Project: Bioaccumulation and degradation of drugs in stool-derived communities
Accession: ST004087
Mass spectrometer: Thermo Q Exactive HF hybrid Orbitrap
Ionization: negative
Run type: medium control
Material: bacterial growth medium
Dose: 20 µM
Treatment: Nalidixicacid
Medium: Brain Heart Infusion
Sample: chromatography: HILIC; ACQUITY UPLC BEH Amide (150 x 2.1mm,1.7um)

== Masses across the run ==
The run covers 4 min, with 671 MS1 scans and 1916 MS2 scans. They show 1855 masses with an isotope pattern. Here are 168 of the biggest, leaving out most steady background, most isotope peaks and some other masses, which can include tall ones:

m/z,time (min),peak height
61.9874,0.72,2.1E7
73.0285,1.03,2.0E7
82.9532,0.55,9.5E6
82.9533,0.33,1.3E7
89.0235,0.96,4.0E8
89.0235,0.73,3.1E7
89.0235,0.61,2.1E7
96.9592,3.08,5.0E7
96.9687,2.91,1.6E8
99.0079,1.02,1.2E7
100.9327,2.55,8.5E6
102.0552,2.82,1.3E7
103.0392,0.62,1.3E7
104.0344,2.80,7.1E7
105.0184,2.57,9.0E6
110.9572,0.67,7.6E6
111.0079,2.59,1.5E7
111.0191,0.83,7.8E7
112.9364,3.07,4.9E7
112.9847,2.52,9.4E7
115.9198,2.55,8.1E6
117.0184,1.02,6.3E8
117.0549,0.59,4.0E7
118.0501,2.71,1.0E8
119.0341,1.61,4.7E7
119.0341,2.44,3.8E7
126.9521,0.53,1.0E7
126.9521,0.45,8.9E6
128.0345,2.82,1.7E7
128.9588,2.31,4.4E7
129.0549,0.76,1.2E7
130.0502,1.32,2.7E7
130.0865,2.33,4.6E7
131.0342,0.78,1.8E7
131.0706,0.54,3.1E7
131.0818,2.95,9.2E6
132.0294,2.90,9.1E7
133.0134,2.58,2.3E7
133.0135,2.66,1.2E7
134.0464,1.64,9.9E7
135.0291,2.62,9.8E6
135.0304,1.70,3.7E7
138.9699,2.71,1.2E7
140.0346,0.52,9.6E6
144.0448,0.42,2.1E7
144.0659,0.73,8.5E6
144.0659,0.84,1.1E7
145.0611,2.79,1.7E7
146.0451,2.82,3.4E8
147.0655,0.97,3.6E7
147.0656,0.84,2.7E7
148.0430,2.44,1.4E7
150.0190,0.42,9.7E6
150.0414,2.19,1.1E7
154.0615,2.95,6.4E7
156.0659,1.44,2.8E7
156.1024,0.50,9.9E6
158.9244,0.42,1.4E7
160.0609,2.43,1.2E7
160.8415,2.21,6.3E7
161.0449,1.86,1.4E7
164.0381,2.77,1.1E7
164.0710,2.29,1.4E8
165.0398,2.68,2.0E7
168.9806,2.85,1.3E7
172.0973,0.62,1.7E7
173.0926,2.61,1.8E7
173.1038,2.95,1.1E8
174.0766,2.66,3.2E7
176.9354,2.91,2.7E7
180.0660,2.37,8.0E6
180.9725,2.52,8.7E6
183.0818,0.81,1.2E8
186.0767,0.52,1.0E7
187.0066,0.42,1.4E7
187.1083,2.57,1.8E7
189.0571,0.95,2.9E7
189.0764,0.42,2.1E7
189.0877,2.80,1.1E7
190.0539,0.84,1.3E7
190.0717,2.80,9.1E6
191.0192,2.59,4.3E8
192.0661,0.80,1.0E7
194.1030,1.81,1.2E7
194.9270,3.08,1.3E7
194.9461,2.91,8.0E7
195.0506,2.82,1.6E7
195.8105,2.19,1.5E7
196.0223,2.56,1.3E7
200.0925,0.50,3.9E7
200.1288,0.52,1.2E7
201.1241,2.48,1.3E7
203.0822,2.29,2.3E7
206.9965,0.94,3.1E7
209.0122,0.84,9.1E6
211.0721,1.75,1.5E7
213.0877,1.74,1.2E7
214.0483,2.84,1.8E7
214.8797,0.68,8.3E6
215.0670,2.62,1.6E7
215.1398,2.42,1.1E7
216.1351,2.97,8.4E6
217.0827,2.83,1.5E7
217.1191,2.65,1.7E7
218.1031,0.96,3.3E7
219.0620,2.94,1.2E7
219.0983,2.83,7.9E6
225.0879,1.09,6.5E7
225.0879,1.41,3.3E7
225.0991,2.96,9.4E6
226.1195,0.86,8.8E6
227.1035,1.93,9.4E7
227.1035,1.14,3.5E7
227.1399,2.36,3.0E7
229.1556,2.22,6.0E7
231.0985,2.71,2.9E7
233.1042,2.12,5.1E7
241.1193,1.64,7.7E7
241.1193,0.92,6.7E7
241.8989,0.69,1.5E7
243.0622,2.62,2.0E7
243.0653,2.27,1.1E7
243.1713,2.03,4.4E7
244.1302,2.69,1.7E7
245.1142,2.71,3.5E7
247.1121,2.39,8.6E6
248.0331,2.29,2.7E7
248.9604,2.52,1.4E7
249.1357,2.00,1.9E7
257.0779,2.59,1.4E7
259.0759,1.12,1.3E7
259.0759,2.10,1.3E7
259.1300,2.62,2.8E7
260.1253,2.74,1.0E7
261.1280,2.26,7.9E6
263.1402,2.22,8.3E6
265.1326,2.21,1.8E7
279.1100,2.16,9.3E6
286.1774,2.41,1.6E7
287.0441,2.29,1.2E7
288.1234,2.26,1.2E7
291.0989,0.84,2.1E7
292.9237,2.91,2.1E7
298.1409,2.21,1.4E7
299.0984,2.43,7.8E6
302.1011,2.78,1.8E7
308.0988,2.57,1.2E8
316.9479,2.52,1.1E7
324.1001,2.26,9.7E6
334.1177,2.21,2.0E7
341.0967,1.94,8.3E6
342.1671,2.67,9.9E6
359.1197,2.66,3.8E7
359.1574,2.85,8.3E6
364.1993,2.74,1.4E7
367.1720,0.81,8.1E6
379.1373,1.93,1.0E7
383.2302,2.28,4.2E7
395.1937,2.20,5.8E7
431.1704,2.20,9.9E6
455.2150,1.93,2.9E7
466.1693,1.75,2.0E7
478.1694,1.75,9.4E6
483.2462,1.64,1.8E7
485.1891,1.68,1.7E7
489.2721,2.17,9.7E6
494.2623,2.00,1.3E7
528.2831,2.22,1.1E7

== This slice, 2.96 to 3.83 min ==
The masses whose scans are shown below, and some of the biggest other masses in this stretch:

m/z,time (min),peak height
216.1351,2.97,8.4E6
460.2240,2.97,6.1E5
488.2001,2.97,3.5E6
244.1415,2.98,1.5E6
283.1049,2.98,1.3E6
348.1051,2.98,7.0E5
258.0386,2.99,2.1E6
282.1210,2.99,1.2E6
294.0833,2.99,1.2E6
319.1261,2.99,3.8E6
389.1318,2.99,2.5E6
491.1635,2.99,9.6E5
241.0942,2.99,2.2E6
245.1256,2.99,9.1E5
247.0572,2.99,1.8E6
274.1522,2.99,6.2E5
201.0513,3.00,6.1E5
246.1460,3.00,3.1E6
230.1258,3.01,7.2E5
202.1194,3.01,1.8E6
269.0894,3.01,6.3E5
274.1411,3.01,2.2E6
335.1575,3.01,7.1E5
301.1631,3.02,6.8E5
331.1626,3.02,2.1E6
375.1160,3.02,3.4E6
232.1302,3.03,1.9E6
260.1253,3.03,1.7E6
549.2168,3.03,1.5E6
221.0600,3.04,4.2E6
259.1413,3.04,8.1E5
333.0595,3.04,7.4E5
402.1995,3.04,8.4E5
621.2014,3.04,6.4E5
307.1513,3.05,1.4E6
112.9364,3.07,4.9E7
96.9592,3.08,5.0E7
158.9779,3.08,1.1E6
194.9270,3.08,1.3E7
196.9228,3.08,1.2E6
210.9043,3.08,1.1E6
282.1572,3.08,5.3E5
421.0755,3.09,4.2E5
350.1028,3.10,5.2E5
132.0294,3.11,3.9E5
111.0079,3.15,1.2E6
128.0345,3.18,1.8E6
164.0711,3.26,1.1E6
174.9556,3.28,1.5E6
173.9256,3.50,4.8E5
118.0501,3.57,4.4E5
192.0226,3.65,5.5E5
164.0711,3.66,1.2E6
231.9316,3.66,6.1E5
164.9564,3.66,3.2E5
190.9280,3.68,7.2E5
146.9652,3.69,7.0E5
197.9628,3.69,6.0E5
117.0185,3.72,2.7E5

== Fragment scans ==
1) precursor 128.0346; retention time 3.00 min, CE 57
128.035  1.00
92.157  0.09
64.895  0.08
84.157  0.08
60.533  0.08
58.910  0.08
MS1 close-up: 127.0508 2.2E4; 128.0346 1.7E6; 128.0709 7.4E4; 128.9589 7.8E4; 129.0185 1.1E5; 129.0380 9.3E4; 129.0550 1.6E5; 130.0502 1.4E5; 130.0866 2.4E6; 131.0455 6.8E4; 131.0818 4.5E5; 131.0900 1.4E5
Ion formula probably C5H6NO3-. Possibly formed in the source.

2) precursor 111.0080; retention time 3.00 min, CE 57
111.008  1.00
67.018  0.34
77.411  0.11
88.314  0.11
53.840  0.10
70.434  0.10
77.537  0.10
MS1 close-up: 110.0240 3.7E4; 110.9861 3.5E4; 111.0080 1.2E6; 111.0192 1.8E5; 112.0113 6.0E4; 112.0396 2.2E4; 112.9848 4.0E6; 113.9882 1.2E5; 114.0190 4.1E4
The ion is C5H3O3-. This scan alone may not settle the call.

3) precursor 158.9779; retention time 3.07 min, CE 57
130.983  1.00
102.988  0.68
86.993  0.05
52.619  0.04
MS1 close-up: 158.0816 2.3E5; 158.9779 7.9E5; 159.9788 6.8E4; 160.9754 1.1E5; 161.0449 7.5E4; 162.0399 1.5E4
Reads as magnesium adduct ion (MgC3H3O6-).

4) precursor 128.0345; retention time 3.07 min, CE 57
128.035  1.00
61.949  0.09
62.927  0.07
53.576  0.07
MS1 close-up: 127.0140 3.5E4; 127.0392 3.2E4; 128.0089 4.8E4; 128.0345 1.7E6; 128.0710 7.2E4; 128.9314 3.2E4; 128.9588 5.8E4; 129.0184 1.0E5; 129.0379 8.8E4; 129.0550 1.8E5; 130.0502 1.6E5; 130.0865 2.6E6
Ion formula probably C5H6NO3-. This scan alone may not settle the call.

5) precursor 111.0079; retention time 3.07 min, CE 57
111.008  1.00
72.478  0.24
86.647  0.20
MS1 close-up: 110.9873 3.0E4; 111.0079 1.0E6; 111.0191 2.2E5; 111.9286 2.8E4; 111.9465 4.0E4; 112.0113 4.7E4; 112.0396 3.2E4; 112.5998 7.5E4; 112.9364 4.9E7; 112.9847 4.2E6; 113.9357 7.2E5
The ion is C5H3O3-. This scan alone may not settle the call.

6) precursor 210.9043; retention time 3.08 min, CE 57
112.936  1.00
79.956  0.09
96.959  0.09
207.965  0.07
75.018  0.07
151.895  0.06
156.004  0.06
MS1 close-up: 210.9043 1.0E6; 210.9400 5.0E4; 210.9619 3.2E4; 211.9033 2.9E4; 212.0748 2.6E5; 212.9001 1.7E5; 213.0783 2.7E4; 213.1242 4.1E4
Reads as inorganic or metal-containing ion.

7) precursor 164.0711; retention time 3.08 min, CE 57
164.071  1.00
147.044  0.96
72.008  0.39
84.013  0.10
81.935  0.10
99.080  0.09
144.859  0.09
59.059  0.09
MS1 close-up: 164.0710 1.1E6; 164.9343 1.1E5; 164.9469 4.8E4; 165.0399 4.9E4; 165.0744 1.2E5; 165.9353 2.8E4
[M-H]- of C9H11NO2; best candidate, uncertain: Phenylalanine, NC(Cc1ccccc1)C(=O)O. Class: Carboxylic acids and derivatives.
Chance of each structure for C9H11NO2 [M-H]-: Phenylalanine, NC(Cc1ccccc1)C(=O)O, p=0.52; not listed, p=0.48
Fragment ions: 164.071 C9H10NO2- (precursor); 147.044 C9H7O2- (loss of NH3); 72.008 C2H2NO2- (loss of C7H8)

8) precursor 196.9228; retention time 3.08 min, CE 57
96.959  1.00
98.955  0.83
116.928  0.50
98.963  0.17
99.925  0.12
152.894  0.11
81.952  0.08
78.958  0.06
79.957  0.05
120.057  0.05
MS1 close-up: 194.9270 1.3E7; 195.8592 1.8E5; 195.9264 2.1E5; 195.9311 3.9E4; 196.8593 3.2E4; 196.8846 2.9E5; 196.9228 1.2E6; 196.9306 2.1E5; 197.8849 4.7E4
Reads as inorganic or metal-containing ion.

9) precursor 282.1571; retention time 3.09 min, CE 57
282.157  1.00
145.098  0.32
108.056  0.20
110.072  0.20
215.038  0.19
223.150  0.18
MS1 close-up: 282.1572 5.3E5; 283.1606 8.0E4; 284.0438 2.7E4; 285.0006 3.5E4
Likely formula C12H21N5O3 ([M-H]-, ion C12H20N5O3-). Class: Carboxylic acids and derivatives. This scan alone may not settle the call.
Chance of each structure for C12H21N5O3 [M-H]-: Histidinyl-Lysine, NCCCCC(NC(=O)C(N)Cc1c[nH]cn1)C(=O)O, p=0.16; lysylhistidine, NCCCCC(N)C(=O)NC(Cc1cnc[nH]1)C(=O)O, p=0.03; not listed, p=0.81
Fragment ions: 282.157 C12H20N5O3- (precursor); 145.098 C6H13N2O2-; 110.072 C5H8N3-; 108.056 C5H6N3-

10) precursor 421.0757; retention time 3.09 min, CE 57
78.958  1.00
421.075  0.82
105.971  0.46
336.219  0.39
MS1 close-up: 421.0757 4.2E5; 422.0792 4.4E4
Ion formula probably C12H22O14P-.
Chance of each structure for C12H23O14P [M-H]-: O=P(O)(O)OC1C(O)C(CO)OC(OC2OC(CO)C(O)C(O)C2O)C1O, p=0.11; not listed, p=0.89
Fragment ions: 421.075 C12H22O14P- (precursor); 78.958 O3P-

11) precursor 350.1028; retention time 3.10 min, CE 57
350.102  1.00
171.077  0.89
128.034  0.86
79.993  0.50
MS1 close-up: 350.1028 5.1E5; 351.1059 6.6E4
Ion formula probably C12H20N3O7S-.
Chance of each structure for C12H21N3O7S [M-H]-: Thr-Cys-Glu, CC(O)C(N)C(=O)NC(CS)C(=O)NC(CCC(=O)O)C(=O)O, p=0.37; not listed, p=0.63
Fragment ions: 350.102 C12H20N3O7S- (precursor); 171.077 C7H11N2O3-; 128.034 C5H6NO3-

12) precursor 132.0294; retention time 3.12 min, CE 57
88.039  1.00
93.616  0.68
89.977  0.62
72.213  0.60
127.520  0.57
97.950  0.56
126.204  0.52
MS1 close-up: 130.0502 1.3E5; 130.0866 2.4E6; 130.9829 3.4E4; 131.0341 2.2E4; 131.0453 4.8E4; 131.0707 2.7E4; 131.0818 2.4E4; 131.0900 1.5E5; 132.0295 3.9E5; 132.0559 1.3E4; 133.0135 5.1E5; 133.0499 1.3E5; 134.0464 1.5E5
Ion formula probably C4H6NO4-. Some main peaks are unassigned, so the spectrum may be mixed.

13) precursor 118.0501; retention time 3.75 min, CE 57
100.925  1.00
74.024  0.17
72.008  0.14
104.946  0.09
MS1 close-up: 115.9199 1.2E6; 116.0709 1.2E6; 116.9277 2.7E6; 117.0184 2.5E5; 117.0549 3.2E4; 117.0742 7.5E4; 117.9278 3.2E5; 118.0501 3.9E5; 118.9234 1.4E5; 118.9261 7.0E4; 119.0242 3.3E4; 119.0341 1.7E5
The ion is C4H8NO3-. This scan alone may not settle the call. The spectrum may be mixed.

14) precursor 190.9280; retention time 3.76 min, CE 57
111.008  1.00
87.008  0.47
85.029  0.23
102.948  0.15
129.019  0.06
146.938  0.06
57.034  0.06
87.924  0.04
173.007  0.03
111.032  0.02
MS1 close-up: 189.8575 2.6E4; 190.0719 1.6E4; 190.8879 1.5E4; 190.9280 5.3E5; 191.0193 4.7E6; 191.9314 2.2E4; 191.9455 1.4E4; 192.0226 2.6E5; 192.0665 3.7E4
Reads as inorganic or metal-containing ion. This scan alone may not settle the call. The spectrum may be mixed.

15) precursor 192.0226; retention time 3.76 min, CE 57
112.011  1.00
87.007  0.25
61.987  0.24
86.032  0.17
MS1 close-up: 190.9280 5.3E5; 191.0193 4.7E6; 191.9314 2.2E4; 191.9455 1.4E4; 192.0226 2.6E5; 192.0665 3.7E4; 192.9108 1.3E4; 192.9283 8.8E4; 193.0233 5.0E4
Ion formula probably C6H7O7-. The selected precursor is its M+1 isotope peak.

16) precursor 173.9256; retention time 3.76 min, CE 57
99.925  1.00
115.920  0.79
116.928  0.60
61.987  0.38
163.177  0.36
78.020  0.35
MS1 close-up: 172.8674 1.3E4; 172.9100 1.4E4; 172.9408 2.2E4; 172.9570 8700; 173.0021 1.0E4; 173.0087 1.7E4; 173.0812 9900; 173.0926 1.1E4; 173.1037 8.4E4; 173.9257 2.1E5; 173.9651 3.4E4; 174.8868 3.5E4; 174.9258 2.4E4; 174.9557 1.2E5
Reads as metal adduct ion.

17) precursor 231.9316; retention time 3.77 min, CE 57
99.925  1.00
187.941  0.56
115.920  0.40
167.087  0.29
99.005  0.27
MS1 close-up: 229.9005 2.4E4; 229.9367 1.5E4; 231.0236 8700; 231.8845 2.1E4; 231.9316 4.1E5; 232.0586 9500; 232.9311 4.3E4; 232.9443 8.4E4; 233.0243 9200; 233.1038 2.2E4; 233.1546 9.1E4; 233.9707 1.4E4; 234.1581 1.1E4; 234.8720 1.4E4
Reads as inorganic or metal-containing ion.

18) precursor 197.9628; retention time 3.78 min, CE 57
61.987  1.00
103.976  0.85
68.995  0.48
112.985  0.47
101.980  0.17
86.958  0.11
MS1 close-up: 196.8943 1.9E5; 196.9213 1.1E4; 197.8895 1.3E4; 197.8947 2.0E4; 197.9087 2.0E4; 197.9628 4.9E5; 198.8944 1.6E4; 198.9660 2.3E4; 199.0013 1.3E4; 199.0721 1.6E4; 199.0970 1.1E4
Reads as salt cluster ion (C2NO5F3Na-).

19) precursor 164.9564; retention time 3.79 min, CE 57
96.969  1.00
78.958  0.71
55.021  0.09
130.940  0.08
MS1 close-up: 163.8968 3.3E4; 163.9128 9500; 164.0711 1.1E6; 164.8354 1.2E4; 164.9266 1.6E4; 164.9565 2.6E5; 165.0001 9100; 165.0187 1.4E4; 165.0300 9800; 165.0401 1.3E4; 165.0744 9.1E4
Reads as inorganic or metal-containing ion.

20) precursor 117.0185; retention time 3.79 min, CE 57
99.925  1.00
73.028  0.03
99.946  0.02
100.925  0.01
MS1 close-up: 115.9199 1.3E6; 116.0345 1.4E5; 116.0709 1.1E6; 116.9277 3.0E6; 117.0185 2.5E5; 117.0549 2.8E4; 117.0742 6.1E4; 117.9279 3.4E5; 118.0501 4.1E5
The ion is C4H5O4-. The spectrum may be mixed.

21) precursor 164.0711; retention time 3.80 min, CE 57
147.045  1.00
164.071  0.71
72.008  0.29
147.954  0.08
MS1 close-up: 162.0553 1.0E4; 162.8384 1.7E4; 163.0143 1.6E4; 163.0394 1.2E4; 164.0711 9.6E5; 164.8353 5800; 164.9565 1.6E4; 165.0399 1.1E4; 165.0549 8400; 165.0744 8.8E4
Likely formula C9H11NO2 ([M-H]-, ion C9H10NO2-).
Chance of each structure for C9H11NO2 [M-H]-: Phenylalanine, NC(Cc1ccccc1)C(=O)O, p=0.30; not listed, p=0.70
Fragment ions: 164.071 C9H10NO2- (precursor); 147.045 C9H7O2- (loss of NH3); 72.008 C2H2NO2- (loss of C7H8)

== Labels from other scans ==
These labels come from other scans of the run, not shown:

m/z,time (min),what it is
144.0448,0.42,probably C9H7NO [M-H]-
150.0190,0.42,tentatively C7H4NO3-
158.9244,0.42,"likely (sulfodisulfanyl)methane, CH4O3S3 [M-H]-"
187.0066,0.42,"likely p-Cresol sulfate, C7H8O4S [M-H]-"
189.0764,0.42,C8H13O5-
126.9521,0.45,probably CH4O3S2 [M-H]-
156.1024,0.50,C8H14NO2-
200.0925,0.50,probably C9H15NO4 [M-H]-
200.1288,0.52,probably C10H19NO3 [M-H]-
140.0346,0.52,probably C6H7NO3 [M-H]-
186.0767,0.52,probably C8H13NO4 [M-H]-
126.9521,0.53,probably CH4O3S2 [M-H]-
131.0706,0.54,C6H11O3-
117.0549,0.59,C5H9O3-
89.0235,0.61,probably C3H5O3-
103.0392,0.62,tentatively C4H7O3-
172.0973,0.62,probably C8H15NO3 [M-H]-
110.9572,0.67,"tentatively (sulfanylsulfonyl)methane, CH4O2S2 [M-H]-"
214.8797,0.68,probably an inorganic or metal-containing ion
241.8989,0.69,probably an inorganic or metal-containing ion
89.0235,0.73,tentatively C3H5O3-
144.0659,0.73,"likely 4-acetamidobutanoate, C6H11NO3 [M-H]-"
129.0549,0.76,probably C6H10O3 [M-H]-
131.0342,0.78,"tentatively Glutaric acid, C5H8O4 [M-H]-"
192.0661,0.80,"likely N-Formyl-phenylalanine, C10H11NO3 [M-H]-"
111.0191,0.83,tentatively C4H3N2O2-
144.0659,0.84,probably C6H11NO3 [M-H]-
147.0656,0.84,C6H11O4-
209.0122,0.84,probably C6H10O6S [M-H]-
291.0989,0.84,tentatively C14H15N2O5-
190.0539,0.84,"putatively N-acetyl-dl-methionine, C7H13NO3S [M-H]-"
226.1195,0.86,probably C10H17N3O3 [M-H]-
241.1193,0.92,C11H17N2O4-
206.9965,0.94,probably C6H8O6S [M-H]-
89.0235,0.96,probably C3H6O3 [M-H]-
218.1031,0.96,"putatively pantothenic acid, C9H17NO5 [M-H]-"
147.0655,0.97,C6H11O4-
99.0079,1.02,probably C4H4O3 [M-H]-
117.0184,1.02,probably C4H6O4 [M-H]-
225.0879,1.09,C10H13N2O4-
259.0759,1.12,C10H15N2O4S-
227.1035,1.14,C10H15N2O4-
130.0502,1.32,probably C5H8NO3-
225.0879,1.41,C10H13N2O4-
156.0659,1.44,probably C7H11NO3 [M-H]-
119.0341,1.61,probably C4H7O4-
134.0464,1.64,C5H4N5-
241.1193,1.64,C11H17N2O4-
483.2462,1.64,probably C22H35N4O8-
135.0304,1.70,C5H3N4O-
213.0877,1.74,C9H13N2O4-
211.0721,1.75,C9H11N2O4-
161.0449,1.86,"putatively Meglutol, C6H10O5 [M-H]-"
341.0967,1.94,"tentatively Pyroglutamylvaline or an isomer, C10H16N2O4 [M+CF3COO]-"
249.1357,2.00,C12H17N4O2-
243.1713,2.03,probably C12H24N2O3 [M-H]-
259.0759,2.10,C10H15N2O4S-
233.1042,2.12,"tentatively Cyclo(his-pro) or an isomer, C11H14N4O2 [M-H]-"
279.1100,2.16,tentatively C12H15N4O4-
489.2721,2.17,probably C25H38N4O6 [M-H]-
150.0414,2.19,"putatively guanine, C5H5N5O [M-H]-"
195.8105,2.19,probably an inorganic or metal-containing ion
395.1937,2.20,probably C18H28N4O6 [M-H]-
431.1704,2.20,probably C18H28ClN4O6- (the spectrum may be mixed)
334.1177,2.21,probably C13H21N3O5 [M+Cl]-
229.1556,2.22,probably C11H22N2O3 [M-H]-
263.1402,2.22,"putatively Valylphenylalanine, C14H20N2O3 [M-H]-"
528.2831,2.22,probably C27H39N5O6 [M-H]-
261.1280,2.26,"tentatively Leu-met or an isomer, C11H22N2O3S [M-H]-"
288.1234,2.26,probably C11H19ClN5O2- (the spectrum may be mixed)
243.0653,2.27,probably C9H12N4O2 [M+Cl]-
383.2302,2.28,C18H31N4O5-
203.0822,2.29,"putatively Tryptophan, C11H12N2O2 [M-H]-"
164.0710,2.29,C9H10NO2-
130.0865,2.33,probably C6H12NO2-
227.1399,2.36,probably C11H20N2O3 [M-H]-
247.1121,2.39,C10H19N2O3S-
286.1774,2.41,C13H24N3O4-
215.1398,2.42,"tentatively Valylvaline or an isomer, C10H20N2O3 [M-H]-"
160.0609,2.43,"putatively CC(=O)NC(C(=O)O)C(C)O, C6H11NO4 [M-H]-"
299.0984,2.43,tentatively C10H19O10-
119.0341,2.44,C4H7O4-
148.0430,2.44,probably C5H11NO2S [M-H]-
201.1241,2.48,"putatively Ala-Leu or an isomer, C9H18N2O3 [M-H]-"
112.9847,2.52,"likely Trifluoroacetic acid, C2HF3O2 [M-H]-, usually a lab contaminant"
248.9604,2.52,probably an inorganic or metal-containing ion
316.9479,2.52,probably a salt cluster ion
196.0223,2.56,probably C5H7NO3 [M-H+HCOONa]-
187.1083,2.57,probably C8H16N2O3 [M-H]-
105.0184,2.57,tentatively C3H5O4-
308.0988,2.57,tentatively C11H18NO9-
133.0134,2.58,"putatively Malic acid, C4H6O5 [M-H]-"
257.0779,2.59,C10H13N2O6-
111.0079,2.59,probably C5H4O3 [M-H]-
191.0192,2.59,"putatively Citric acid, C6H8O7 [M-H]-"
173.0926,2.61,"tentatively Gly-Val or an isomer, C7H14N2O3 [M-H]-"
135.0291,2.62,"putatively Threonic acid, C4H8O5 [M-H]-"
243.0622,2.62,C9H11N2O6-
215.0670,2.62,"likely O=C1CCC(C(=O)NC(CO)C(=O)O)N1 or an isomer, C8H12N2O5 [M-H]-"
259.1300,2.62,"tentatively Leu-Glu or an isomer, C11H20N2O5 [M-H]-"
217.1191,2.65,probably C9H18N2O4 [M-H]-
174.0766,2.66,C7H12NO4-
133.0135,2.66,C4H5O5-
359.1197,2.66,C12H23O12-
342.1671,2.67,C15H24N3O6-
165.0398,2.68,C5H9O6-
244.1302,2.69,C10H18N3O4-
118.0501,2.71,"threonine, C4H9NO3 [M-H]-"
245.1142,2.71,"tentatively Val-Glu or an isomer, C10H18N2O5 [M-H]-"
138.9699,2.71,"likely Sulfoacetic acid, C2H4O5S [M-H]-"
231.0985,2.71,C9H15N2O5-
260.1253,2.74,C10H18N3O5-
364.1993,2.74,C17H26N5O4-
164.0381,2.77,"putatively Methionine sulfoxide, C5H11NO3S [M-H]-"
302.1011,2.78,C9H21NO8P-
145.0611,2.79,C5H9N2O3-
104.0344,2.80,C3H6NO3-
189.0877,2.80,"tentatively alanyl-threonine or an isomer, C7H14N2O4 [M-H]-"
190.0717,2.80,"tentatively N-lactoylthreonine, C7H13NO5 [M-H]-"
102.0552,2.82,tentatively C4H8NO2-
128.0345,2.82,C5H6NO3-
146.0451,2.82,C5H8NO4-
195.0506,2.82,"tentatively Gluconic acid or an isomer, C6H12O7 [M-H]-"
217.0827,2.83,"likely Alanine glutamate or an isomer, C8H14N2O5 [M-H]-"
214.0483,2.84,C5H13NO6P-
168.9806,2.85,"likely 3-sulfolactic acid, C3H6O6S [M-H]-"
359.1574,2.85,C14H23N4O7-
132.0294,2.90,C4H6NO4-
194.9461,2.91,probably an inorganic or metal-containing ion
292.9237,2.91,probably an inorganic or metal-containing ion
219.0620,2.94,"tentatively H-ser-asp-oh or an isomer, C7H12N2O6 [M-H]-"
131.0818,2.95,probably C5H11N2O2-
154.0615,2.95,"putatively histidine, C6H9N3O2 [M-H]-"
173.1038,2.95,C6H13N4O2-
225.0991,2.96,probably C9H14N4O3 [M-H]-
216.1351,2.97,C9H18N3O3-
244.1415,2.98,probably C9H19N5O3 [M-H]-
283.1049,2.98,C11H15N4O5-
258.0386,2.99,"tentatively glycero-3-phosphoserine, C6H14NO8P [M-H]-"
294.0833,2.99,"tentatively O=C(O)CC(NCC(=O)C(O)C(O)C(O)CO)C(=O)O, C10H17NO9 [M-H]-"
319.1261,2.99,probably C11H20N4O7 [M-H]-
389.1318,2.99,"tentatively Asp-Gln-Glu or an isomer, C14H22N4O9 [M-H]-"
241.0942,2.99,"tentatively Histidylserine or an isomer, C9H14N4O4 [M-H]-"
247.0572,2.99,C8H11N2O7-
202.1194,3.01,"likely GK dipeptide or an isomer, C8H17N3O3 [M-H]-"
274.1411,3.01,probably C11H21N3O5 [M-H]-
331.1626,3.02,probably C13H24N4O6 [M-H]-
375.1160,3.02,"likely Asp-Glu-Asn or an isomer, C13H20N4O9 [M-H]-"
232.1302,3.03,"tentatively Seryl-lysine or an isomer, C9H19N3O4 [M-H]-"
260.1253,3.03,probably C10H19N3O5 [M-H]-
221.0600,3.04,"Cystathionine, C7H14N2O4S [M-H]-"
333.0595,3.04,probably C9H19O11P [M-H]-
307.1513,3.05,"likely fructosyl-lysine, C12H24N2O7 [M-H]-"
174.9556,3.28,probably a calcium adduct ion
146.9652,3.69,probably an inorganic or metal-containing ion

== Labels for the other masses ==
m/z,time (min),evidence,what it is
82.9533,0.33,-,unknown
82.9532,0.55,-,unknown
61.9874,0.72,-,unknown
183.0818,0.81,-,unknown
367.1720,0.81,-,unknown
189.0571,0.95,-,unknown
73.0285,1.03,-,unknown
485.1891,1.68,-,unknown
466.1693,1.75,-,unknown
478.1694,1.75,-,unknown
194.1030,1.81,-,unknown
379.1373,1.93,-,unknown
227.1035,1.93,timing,probably [M-H]- of the molecule that gives 341.0967 (tentatively Pyroglutamylvaline or an isomer)
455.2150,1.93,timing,probably [2M-H]- of the molecule that gives 341.0967 (tentatively Pyroglutamylvaline or an isomer)
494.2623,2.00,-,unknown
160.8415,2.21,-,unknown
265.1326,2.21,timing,probably [M+Cl]- of the molecule that gives 229.1556 (C11H22N2O3)
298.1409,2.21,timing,probably [M-H]- of the molecule that gives 334.1177 (C13H21N3O5)
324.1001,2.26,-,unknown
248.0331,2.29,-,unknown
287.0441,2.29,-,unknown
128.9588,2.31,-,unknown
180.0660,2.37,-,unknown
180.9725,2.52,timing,"probably [M-H+HCOONa]- of the molecule that gives 112.9847 (likely Trifluoroacetic acid), usually a lab contaminant"
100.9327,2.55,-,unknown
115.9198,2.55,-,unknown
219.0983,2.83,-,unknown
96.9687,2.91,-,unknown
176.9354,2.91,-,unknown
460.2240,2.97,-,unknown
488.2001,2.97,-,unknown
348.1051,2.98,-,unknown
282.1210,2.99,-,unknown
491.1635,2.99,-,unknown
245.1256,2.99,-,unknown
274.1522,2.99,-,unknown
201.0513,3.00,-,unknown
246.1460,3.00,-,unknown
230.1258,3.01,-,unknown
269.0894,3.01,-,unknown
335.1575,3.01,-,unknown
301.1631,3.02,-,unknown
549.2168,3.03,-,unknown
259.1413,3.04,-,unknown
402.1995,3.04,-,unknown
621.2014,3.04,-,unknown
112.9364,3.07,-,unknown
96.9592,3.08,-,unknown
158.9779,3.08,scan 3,probably a magnesium adduct ion
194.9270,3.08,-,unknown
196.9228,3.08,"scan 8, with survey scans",probably an isotope peak of 194.9270
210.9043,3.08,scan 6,probably an inorganic or metal-containing ion
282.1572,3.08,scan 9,probably C12H21N5O3 [M-H]-
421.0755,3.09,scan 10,tentatively C12H22O14P-
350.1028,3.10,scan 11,tentatively C12H20N3O7S-
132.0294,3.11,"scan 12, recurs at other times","tentatively C4H6NO4- (the spectrum may be mixed) (perhaps background, or a peak's tail)"
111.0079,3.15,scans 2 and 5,probably C5H3O3-
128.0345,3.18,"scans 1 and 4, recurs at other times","tentatively C5H6NO3- (perhaps background, or a peak's tail)"
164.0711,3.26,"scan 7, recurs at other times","tentatively Phenylalanine, C9H11NO2 [M-H]- (perhaps background, or a peak's tail)"
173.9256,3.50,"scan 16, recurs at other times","probably a metal adduct ion (perhaps background, or a peak's tail)"
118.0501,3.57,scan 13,probably C4H8NO3- (the spectrum may be mixed)
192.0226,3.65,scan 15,perhaps an isotope peak of C6H7O7-
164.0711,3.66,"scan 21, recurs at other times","probably C9H11NO2 [M-H]- (perhaps background, or a peak's tail)"
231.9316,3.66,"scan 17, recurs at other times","probably an inorganic or metal-containing ion (perhaps background, or a peak's tail)"
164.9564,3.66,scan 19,probably an inorganic or metal-containing ion
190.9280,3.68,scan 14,probably an inorganic or metal-containing ion
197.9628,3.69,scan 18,probably a salt cluster ion
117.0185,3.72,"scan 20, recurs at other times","probably C4H5O4- (the spectrum may be mixed) (perhaps background, or a peak's tail)"

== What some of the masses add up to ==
- At 1.94 min, 3 masses probably come from one molecule, tentatively Pyroglutamylvaline or an isomer (C10H16N2O4): 341.0967 [M+CF3COO]-, 227.1035 [M-H]- and 455.2150 [2M-H]-.
- At 2.21 min, 2 masses probably come from one molecule, C13H21N3O5: 334.1177 [M+Cl]- and 298.1409 [M-H]-.
- At 2.22 min, 2 masses probably come from one molecule, C11H22N2O3: 229.1556 [M-H]- and 265.1326 [M+Cl]-.
- At 2.52 min, 2 masses probably come from one molecule, likely Trifluoroacetic acid (C2HF3O2), usually a lab contaminant: 112.9847 [M-H]- and 180.9725 [M-H+HCOONa]-.